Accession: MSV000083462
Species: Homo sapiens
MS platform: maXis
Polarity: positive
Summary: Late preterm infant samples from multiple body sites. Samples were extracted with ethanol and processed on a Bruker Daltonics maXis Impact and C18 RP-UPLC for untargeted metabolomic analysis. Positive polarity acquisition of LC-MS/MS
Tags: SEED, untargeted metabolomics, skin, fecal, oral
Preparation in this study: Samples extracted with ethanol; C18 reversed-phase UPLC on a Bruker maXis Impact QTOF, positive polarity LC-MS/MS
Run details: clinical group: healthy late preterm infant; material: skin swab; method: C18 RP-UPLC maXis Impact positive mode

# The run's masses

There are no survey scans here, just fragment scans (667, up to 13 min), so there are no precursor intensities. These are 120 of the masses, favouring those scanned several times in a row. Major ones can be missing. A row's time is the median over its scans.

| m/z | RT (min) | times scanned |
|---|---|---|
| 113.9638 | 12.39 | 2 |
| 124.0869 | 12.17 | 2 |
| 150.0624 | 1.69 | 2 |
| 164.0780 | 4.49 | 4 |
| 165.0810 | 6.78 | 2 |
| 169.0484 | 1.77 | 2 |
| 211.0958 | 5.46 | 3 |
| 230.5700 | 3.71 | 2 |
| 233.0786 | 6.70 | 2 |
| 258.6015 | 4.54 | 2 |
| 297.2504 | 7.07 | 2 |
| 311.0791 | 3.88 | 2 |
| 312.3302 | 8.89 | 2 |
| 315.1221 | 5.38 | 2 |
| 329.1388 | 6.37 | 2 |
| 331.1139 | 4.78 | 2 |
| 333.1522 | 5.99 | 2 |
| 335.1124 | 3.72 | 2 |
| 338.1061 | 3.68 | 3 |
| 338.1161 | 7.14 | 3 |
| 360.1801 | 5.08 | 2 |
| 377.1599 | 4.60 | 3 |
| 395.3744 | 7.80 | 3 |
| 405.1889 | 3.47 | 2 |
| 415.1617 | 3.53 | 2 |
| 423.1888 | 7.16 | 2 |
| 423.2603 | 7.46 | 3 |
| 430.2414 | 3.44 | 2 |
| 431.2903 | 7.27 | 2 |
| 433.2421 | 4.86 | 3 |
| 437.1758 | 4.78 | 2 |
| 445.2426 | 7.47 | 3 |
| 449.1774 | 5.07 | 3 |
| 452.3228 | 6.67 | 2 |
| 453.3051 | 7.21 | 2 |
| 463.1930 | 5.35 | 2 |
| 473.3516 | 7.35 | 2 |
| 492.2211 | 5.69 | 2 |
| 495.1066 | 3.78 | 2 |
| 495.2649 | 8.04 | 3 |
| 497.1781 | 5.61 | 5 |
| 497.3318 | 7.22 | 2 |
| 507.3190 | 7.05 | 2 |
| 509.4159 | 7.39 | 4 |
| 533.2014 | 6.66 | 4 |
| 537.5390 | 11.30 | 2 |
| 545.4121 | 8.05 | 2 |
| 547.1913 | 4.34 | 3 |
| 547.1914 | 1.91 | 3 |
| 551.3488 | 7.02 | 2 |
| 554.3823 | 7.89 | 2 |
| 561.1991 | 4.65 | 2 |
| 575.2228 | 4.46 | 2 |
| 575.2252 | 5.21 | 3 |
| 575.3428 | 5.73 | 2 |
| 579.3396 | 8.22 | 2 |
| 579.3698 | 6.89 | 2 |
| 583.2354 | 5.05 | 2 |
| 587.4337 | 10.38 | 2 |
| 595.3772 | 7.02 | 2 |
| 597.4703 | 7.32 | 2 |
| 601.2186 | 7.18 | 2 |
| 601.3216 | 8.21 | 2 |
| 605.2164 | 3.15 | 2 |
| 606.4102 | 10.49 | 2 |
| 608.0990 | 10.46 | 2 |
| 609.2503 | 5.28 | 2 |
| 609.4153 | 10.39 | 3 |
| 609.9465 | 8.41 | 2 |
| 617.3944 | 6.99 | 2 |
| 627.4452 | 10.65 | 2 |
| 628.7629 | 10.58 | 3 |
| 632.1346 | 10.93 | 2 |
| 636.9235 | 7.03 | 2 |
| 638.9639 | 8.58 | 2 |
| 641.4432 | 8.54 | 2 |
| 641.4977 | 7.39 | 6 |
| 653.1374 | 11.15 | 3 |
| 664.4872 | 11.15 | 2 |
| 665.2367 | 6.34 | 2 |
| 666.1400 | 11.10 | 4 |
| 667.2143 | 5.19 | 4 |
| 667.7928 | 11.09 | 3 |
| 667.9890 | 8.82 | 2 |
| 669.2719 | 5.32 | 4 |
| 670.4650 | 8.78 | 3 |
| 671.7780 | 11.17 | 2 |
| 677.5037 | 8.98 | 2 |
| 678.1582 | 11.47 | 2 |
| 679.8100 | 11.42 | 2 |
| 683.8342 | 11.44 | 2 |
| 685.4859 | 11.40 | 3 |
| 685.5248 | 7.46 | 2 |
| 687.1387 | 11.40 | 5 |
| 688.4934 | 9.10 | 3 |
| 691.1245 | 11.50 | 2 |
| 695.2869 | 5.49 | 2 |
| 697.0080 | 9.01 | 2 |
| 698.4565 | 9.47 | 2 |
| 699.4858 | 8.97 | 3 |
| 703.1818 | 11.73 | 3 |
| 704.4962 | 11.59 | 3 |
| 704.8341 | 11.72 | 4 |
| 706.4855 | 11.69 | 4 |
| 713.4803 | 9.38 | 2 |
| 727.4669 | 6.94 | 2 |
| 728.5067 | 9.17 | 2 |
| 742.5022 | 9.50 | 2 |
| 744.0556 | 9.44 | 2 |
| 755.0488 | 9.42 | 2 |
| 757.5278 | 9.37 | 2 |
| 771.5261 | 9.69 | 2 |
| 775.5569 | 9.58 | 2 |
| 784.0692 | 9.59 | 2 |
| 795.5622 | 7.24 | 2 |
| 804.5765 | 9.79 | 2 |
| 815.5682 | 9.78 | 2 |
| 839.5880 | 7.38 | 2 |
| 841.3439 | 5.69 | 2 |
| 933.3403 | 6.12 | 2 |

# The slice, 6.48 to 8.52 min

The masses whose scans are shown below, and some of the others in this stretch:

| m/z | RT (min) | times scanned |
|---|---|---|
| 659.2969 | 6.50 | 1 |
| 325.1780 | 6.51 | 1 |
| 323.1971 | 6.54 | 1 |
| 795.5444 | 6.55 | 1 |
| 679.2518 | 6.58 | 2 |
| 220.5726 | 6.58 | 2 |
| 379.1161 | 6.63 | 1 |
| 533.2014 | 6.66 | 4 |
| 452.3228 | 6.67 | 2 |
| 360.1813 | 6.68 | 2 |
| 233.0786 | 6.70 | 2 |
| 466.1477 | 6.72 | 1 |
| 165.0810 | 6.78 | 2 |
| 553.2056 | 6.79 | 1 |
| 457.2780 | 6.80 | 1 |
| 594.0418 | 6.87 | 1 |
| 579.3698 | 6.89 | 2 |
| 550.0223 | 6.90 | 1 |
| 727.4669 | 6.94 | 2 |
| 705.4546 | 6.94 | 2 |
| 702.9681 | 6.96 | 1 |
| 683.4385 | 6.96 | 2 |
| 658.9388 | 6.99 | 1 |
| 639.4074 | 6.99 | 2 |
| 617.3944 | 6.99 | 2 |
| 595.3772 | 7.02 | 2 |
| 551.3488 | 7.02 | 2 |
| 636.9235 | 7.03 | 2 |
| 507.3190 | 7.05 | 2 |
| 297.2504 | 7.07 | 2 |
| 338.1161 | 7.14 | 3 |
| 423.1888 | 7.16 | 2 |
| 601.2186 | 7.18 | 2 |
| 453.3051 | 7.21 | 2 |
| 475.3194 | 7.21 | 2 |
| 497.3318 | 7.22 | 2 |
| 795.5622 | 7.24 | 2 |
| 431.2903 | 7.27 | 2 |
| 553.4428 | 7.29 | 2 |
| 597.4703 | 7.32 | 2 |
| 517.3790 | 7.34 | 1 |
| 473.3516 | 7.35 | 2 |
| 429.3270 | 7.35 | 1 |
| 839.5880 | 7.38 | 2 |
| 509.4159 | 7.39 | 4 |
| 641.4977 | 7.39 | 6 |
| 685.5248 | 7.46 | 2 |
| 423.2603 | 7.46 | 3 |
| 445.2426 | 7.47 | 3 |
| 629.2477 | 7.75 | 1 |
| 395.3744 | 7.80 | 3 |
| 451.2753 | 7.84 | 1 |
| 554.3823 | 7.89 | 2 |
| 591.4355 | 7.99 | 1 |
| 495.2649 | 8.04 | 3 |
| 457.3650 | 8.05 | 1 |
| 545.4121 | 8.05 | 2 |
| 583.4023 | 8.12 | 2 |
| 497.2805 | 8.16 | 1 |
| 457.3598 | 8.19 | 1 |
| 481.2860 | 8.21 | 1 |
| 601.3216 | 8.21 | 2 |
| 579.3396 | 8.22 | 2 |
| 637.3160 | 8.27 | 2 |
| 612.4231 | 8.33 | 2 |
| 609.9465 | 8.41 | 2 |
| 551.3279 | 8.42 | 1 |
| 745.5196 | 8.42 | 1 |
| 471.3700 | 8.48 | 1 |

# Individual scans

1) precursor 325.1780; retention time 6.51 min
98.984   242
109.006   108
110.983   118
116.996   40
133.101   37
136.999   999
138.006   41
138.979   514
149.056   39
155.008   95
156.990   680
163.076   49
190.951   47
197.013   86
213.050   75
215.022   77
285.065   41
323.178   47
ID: Assigned product ions: 156.990 C2H6O6P+, 138.979 C2H4O5P+, 136.999 C3H6O4P+, 110.983 CH4O4P+, 109.006 C2H6O3P+, 98.984 H4O4P+. Ion C14H30O6P+, likely [M+H]+ of C14H29O6P; structure open. Confidence 0.75.
Candidates for C14H29O6P [M+H]+, with the chance of each:
  0.10 CCCCOC(=O)COP(=O)(OCCCC)OCCCC (in silico)
  0.90 not listed

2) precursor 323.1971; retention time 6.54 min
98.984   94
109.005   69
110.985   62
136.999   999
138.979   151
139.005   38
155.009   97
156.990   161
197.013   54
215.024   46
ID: Assigned product ions: 155.009 C3H8O5P+, 138.979 C2H4O5P+, 136.999 C3H6O4P+. Ion C15H32O5P+, likely [M+H]+ of C15H31O5P; structure open. Confidence 0.71. Likely class: Organic phosphonic acids and derivatives.
Candidates for C15H31O5P [M+H]+, with the chance of each:
  0.35 butyl 3-dibutoxyphosphorylpropanoate, CCCCOC(=O)CCP(=O)(OCCCC)OCCCC
  0.07 butyl 2-dibutoxyphosphorylpropanoate, CCCCOC(=O)C(C)P(=O)(OCCCC)OCCCC
  0.58 not listed

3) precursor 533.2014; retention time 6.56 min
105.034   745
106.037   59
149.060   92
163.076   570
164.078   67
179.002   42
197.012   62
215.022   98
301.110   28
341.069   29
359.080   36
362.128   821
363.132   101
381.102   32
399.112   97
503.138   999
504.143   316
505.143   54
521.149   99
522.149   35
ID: Ion formula probably C26H26FN8O4+. This spectrum alone may not be enough to confirm it. Confidence 0.74.
Candidates for C26H25FN8O4 [M+H]+, with the chance of each:
  0.50 C#CCN(Cc1cc2c(=O)[nH]c(C)nc2cc1C)c1ccc(C(=O)NC(CCc2nn[nH]n2)C(=O)O)c(F)c1
  0.50 not listed

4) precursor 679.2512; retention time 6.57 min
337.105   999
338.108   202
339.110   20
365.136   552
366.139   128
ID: Ion C38H40NaO10+, likely [2M+Na]+ of C19H20O5; structure open. Another ion of the same compound would help confirm this. Confidence 0.76.

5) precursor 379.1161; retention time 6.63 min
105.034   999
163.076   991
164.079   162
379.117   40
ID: Ion C20H20NaO6+, likely [M+Na]+ of C20H20O6; structure open. Confidence 0.75. Likely class: Benzene and substituted derivatives. A better scan would help confirm this.

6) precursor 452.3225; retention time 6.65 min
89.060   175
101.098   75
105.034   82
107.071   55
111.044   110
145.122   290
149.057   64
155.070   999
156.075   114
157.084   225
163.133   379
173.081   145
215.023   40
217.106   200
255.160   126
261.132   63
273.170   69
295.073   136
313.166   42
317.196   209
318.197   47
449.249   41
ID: [M+NH4]+ of C22H42O8; best candidate, uncertain: Bis[2-(2-butoxyethoxy)ethyl] hexandioate, CCCCOCCOCCOC(=O)CCCCC(=O)OCCOCCOCCCC. Confidence 0.67.
Candidates for C22H42O8 [M+NH4]+, with the chance of each:
  0.67 Bis[2-(2-butoxyethoxy)ethyl] hexandioate, CCCCOCCOCCOC(=O)CCCCC(=O)OCCOCCOCCCC
  0.05 bis[2-[2-(2-methylpropoxy)ethoxy]ethyl] hexanedioate, CC(C)COCCOCCOC(=O)CCCCC(=O)OCCOCCOCC(C)C
  0.28 not listed

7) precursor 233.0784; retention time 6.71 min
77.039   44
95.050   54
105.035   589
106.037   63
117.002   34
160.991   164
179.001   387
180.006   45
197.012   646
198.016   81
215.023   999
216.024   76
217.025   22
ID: Composition C11H14NaO4+; not identified further. Another ion of the same compound would help confirm this. Much of the strong signal is not assigned to this ion.

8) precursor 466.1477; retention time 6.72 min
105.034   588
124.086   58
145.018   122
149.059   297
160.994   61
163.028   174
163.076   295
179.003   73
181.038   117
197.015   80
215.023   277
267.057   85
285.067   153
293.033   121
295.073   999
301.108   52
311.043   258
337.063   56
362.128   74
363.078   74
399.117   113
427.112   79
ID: Formula candidates: C23H25NNaO8+ 0.14.

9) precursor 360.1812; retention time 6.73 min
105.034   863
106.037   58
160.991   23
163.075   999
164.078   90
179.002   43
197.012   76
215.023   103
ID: [M+NH4]+ of C20H22O5; best candidate, uncertain: Di(propylene glycol) dibenzoate, CC(COCC(C)OC(=O)c1ccccc1)OC(=O)c1ccccc1. Confidence 0.62.
Candidates for C20H22O5 [M+NH4]+, with the chance of each:
  0.62 Di(propylene glycol) dibenzoate, CC(COCC(C)OC(=O)c1ccccc1)OC(=O)c1ccccc1
  0.14 2-(2-benzoyloxypropoxy)propyl benzoate, CC(COC(=O)c1ccccc1)OCC(C)OC(=O)c1ccccc1
  0.06 2-(1-benzoyloxypropan-2-yloxy)propyl benzoate, CC(COC(=O)c1ccccc1)OC(C)COC(=O)c1ccccc1
  0.04 3-(3-benzoyloxypropoxy)propyl benzoate, O=C(OCCCOCCCOC(=O)c1ccccc1)c1ccccc1
  0.14 not listed

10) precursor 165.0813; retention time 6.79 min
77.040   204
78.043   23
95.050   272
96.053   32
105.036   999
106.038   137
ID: Ion formula probably C10H11O2+. What was isolated is the M+2 isotope of that ion.

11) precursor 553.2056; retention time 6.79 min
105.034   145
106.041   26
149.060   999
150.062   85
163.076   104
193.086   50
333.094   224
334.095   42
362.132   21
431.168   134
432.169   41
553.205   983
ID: Fragment formulas: 163.076 C10H11O2+, 149.060 C9H9O2+, 105.034 C7H5O+. Ion C28H34NaO10+, likely [M+Na]+ of C28H34O10; structure open. Confidence 0.75.

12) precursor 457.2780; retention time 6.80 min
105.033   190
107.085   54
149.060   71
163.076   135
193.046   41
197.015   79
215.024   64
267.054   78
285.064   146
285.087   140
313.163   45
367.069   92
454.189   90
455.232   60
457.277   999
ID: Ion formula probably C22H42NaO8+. Another ion of the same compound would help confirm this.

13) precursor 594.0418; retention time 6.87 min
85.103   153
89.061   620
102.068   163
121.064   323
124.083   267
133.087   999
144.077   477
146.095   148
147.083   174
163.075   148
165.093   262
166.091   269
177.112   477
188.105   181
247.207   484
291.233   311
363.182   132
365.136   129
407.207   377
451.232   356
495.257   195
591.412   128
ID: By mass alone: 89.061 C4H9O2+, 85.103 C6H13+.

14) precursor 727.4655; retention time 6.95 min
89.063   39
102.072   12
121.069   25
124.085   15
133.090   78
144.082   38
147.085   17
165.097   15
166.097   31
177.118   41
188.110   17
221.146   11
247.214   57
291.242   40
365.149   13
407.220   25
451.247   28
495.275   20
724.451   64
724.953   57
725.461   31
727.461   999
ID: Ion formula probably C37H68NaO12+. Another ion of the same compound would help confirm this.

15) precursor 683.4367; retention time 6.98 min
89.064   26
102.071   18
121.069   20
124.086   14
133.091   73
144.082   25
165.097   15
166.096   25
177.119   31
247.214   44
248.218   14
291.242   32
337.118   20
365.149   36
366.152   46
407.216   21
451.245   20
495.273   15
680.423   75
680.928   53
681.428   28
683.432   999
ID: Ion formula probably C35H64NaO11+. A better scan would help confirm this.

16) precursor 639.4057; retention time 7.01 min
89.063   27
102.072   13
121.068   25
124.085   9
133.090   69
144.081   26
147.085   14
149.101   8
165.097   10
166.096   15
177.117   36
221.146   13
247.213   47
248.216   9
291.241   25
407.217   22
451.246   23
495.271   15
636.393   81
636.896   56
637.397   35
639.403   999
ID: Ion formula probably C33H60NaO10+. A better scan would help confirm this.

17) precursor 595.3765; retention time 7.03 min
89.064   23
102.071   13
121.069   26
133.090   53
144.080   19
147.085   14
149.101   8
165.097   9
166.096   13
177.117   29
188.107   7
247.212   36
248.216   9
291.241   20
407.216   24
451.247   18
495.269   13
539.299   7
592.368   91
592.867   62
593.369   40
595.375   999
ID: Ion formula probably C31H56NaO9+. A better scan would help confirm this.

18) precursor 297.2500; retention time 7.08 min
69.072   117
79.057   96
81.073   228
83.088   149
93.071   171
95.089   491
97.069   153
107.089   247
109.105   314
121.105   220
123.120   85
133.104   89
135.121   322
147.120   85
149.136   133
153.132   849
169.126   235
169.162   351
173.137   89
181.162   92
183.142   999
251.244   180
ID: Losses from the precursor: CH2O2 to 251.244. By mass alone: 93.071 C7H9+.

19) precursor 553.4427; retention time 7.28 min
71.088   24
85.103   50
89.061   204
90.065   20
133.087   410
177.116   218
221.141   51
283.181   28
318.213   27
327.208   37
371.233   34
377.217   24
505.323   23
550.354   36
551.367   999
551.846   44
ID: Ion formula probably C28H61N2O8+. Another ion of the same compound would help confirm this.

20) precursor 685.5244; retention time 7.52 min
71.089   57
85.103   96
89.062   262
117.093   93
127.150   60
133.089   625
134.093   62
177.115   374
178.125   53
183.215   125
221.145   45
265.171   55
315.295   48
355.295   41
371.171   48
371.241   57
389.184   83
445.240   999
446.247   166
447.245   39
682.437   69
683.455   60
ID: By mass alone: 127.150 C9H19+, 85.103 C6H13+.

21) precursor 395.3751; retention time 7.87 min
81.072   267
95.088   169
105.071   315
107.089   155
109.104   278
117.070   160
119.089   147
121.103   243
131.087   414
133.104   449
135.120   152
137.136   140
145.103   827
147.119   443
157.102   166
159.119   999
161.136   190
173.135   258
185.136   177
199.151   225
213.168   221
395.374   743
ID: By mass alone: 121.103 C9H13+.

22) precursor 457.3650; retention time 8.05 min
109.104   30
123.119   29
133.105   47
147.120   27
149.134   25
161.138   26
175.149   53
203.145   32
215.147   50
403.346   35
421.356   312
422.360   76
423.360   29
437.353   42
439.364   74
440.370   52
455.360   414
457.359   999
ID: By mass alone: 149.134 C11H17+, 123.119 C9H15+.

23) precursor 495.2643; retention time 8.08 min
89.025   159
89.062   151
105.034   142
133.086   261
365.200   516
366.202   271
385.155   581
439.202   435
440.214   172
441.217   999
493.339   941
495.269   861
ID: Ion formula probably C30H40O4P+. A better scan would help confirm this. Confidence 0.76.
Candidates for C30H39O4P [M+H]+, with the chance of each:
  0.25 tris(4-tert-butylphenyl) phosphate, CC(C)(C)c1ccc(OP(=O)(Oc2ccc(C(C)(C)C)cc2)Oc2ccc(C(C)(C)C)cc2)cc1
  0.09 tris[4-(2-methylpropyl)phenyl] phosphate, CC(C)Cc1ccc(OP(=O)(Oc2ccc(CC(C)C)cc2)Oc2ccc(CC(C)C)cc2)cc1
  0.04 Tris(tert-butylphenyl) phosphate, CC(C)(C)c1ccccc1OP(=O)(Oc1ccccc1C(C)(C)C)Oc1ccccc1C(C)(C)C
  0.62 not listed

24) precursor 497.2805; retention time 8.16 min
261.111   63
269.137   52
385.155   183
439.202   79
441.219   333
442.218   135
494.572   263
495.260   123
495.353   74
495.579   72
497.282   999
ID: Composition C28H43NaO4P+; not identified further. Another ion of the same compound would help confirm this.

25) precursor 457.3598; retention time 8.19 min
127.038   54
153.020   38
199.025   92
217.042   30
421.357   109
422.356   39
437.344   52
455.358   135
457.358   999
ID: Ion formula probably C30H47O3+. What was isolated is the M+2 isotope of that ion.

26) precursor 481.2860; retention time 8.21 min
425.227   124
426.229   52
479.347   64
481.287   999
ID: Ion formula probably C32H37N2O2+. A better scan would help confirm this. Confidence 0.71.
Candidates for C32H36N2O2 [M+H]+, with the chance of each:
  0.06 4-[4-(4-butoxyanilino)phenyl]-N-(4-butoxyphenyl)aniline, CCCCOc1ccc(Nc2ccc(-c3ccc(Nc4ccc(OCCCC)cc4)cc3)cc2)cc1
  0.05 CCCCn1c2cc3c(=O)c4c(C)cc(C)cc4n(CCCC)c3cc2c(=O)c2c(C)cc(C)cc21
  0.03 2,5,9-tributyl-12H-quinolino[2,3-b]acridine-7,14-dione, CCCCc1ccc2[nH]c3cc4c(=O)c5cc(CCCC)ccc5n(CCCC)c4cc3c(=O)c2c1
  0.86 not listed

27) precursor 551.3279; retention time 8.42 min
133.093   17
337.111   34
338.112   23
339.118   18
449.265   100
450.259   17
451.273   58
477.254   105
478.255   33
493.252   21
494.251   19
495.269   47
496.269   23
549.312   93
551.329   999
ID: Ion C33H44FN2O4+, likely [M+H]+ of C33H43FN2O4; structure open. A better scan would help confirm this. Confidence 0.71.
Candidates for C33H43FN2O4 [M+H]+, with the chance of each:
  0.27 Cc1nc2c(cc(C3CCC(C)(C)CC3)n2C)c(-c2cc(F)c3c(c2C)CCCO3)c1C(OC(C)(C)C)C(=O)O
  0.73 not listed

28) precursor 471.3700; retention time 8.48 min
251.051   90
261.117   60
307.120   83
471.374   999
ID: Ion formula probably C27H51O6+.

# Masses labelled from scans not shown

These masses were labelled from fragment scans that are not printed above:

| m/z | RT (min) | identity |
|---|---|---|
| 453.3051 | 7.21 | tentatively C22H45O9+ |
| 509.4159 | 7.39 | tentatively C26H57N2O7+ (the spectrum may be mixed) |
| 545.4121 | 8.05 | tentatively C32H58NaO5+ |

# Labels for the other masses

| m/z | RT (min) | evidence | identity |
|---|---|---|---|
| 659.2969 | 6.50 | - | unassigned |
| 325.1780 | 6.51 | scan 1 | probably C14H29O6P [M+H]+ |
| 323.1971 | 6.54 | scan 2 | probably C15H31O5P [M+H]+ |
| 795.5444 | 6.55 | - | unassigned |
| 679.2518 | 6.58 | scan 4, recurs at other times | probably C19H20O5 [2M+Na]+ (perhaps background, or a peak's tail) |
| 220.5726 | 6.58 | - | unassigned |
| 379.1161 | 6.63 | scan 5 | probably C20H20O6 [M+Na]+ |
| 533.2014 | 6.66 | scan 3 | tentatively C26H26FN8O4+ |
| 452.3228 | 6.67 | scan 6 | tentatively Bis[2-(2-butoxyethoxy)ethyl] hexandioate, C22H42O8 [M+NH4]+, usually a lab contaminant |
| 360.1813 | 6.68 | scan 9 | tentatively Di(propylene glycol) dibenzoate, C20H22O5 [M+NH4]+, usually a lab contaminant |
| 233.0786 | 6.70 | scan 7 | probably C11H14NaO4+ (the spectrum may be mixed) |
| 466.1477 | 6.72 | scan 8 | unassigned |
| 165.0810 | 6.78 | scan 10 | perhaps an isotope peak of C10H11O2+ |
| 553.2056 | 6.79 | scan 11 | probably C28H34O10 [M+Na]+ |
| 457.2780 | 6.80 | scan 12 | tentatively C22H42NaO8+ |
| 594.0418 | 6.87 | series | likely a PEG-type polymer or detergent, in a series with steps of C2H4O |
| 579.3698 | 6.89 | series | likely a PEG-type polymer or detergent, in a series with steps of C2H4O |
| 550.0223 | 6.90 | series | likely a PEG-type polymer or detergent, in a series with steps of C2H4O |
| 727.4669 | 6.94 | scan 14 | tentatively C37H68NaO12+, in a PEG-type series, so probably a contaminant |
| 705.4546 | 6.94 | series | likely a PEG-type polymer or detergent, in a series with steps of C2H4O |
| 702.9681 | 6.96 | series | likely a PEG-type polymer or detergent, in a series with steps of C2H4O |
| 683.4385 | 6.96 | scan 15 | tentatively C35H64NaO11+, in a PEG-type series, so probably a contaminant |
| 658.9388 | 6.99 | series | likely a PEG-type polymer or detergent, in a series with steps of C2H4O |
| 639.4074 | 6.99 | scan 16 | tentatively C33H60NaO10+, in a PEG-type series, so probably a contaminant |
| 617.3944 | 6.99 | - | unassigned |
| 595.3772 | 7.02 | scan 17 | tentatively C31H56NaO9+, in a PEG-type series, so probably a contaminant |
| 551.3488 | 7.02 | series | likely a PEG-type polymer or detergent, in a series with steps of C2H4O |
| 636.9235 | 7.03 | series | likely a PEG-type polymer or detergent, in a series with steps of C2H4O |
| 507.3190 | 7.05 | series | likely a PEG-type polymer or detergent, in a series with steps of C2H4O |
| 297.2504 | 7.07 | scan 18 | unassigned |
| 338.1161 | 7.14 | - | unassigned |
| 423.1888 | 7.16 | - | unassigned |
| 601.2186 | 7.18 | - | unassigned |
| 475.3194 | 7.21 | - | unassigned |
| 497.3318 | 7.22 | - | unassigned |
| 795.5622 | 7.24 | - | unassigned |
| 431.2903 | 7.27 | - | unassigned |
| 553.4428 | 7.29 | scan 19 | tentatively C28H61N2O8+ |
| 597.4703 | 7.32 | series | likely a PEG-type polymer or detergent, in a series with steps of C2H4O |
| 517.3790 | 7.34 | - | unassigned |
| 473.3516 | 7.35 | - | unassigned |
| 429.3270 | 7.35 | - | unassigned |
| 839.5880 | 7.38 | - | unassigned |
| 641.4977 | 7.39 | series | likely a PEG-type polymer or detergent, in a series with steps of C2H4O |
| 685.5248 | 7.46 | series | likely a PEG-type polymer or detergent, in a series with steps of C2H4O |
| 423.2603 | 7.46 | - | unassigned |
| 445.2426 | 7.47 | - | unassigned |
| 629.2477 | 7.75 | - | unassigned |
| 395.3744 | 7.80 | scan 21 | unassigned |
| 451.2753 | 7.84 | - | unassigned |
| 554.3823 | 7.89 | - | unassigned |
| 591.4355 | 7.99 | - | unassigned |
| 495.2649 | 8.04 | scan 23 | tentatively C30H40O4P+ |
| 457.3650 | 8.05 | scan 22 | unassigned |
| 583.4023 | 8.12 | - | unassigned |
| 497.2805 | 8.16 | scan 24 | probably C28H43NaO4P+ |
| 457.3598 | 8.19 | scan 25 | perhaps an isotope peak of C30H47O3+ |
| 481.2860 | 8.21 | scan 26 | tentatively C32H37N2O2+ |
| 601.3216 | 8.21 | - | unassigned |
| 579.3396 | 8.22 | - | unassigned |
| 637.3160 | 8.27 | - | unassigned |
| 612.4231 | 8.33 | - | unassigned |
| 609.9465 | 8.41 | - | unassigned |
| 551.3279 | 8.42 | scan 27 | probably C33H43FN2O4 [M+H]+ |
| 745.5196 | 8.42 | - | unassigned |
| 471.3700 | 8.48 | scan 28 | tentatively C27H51O6+ |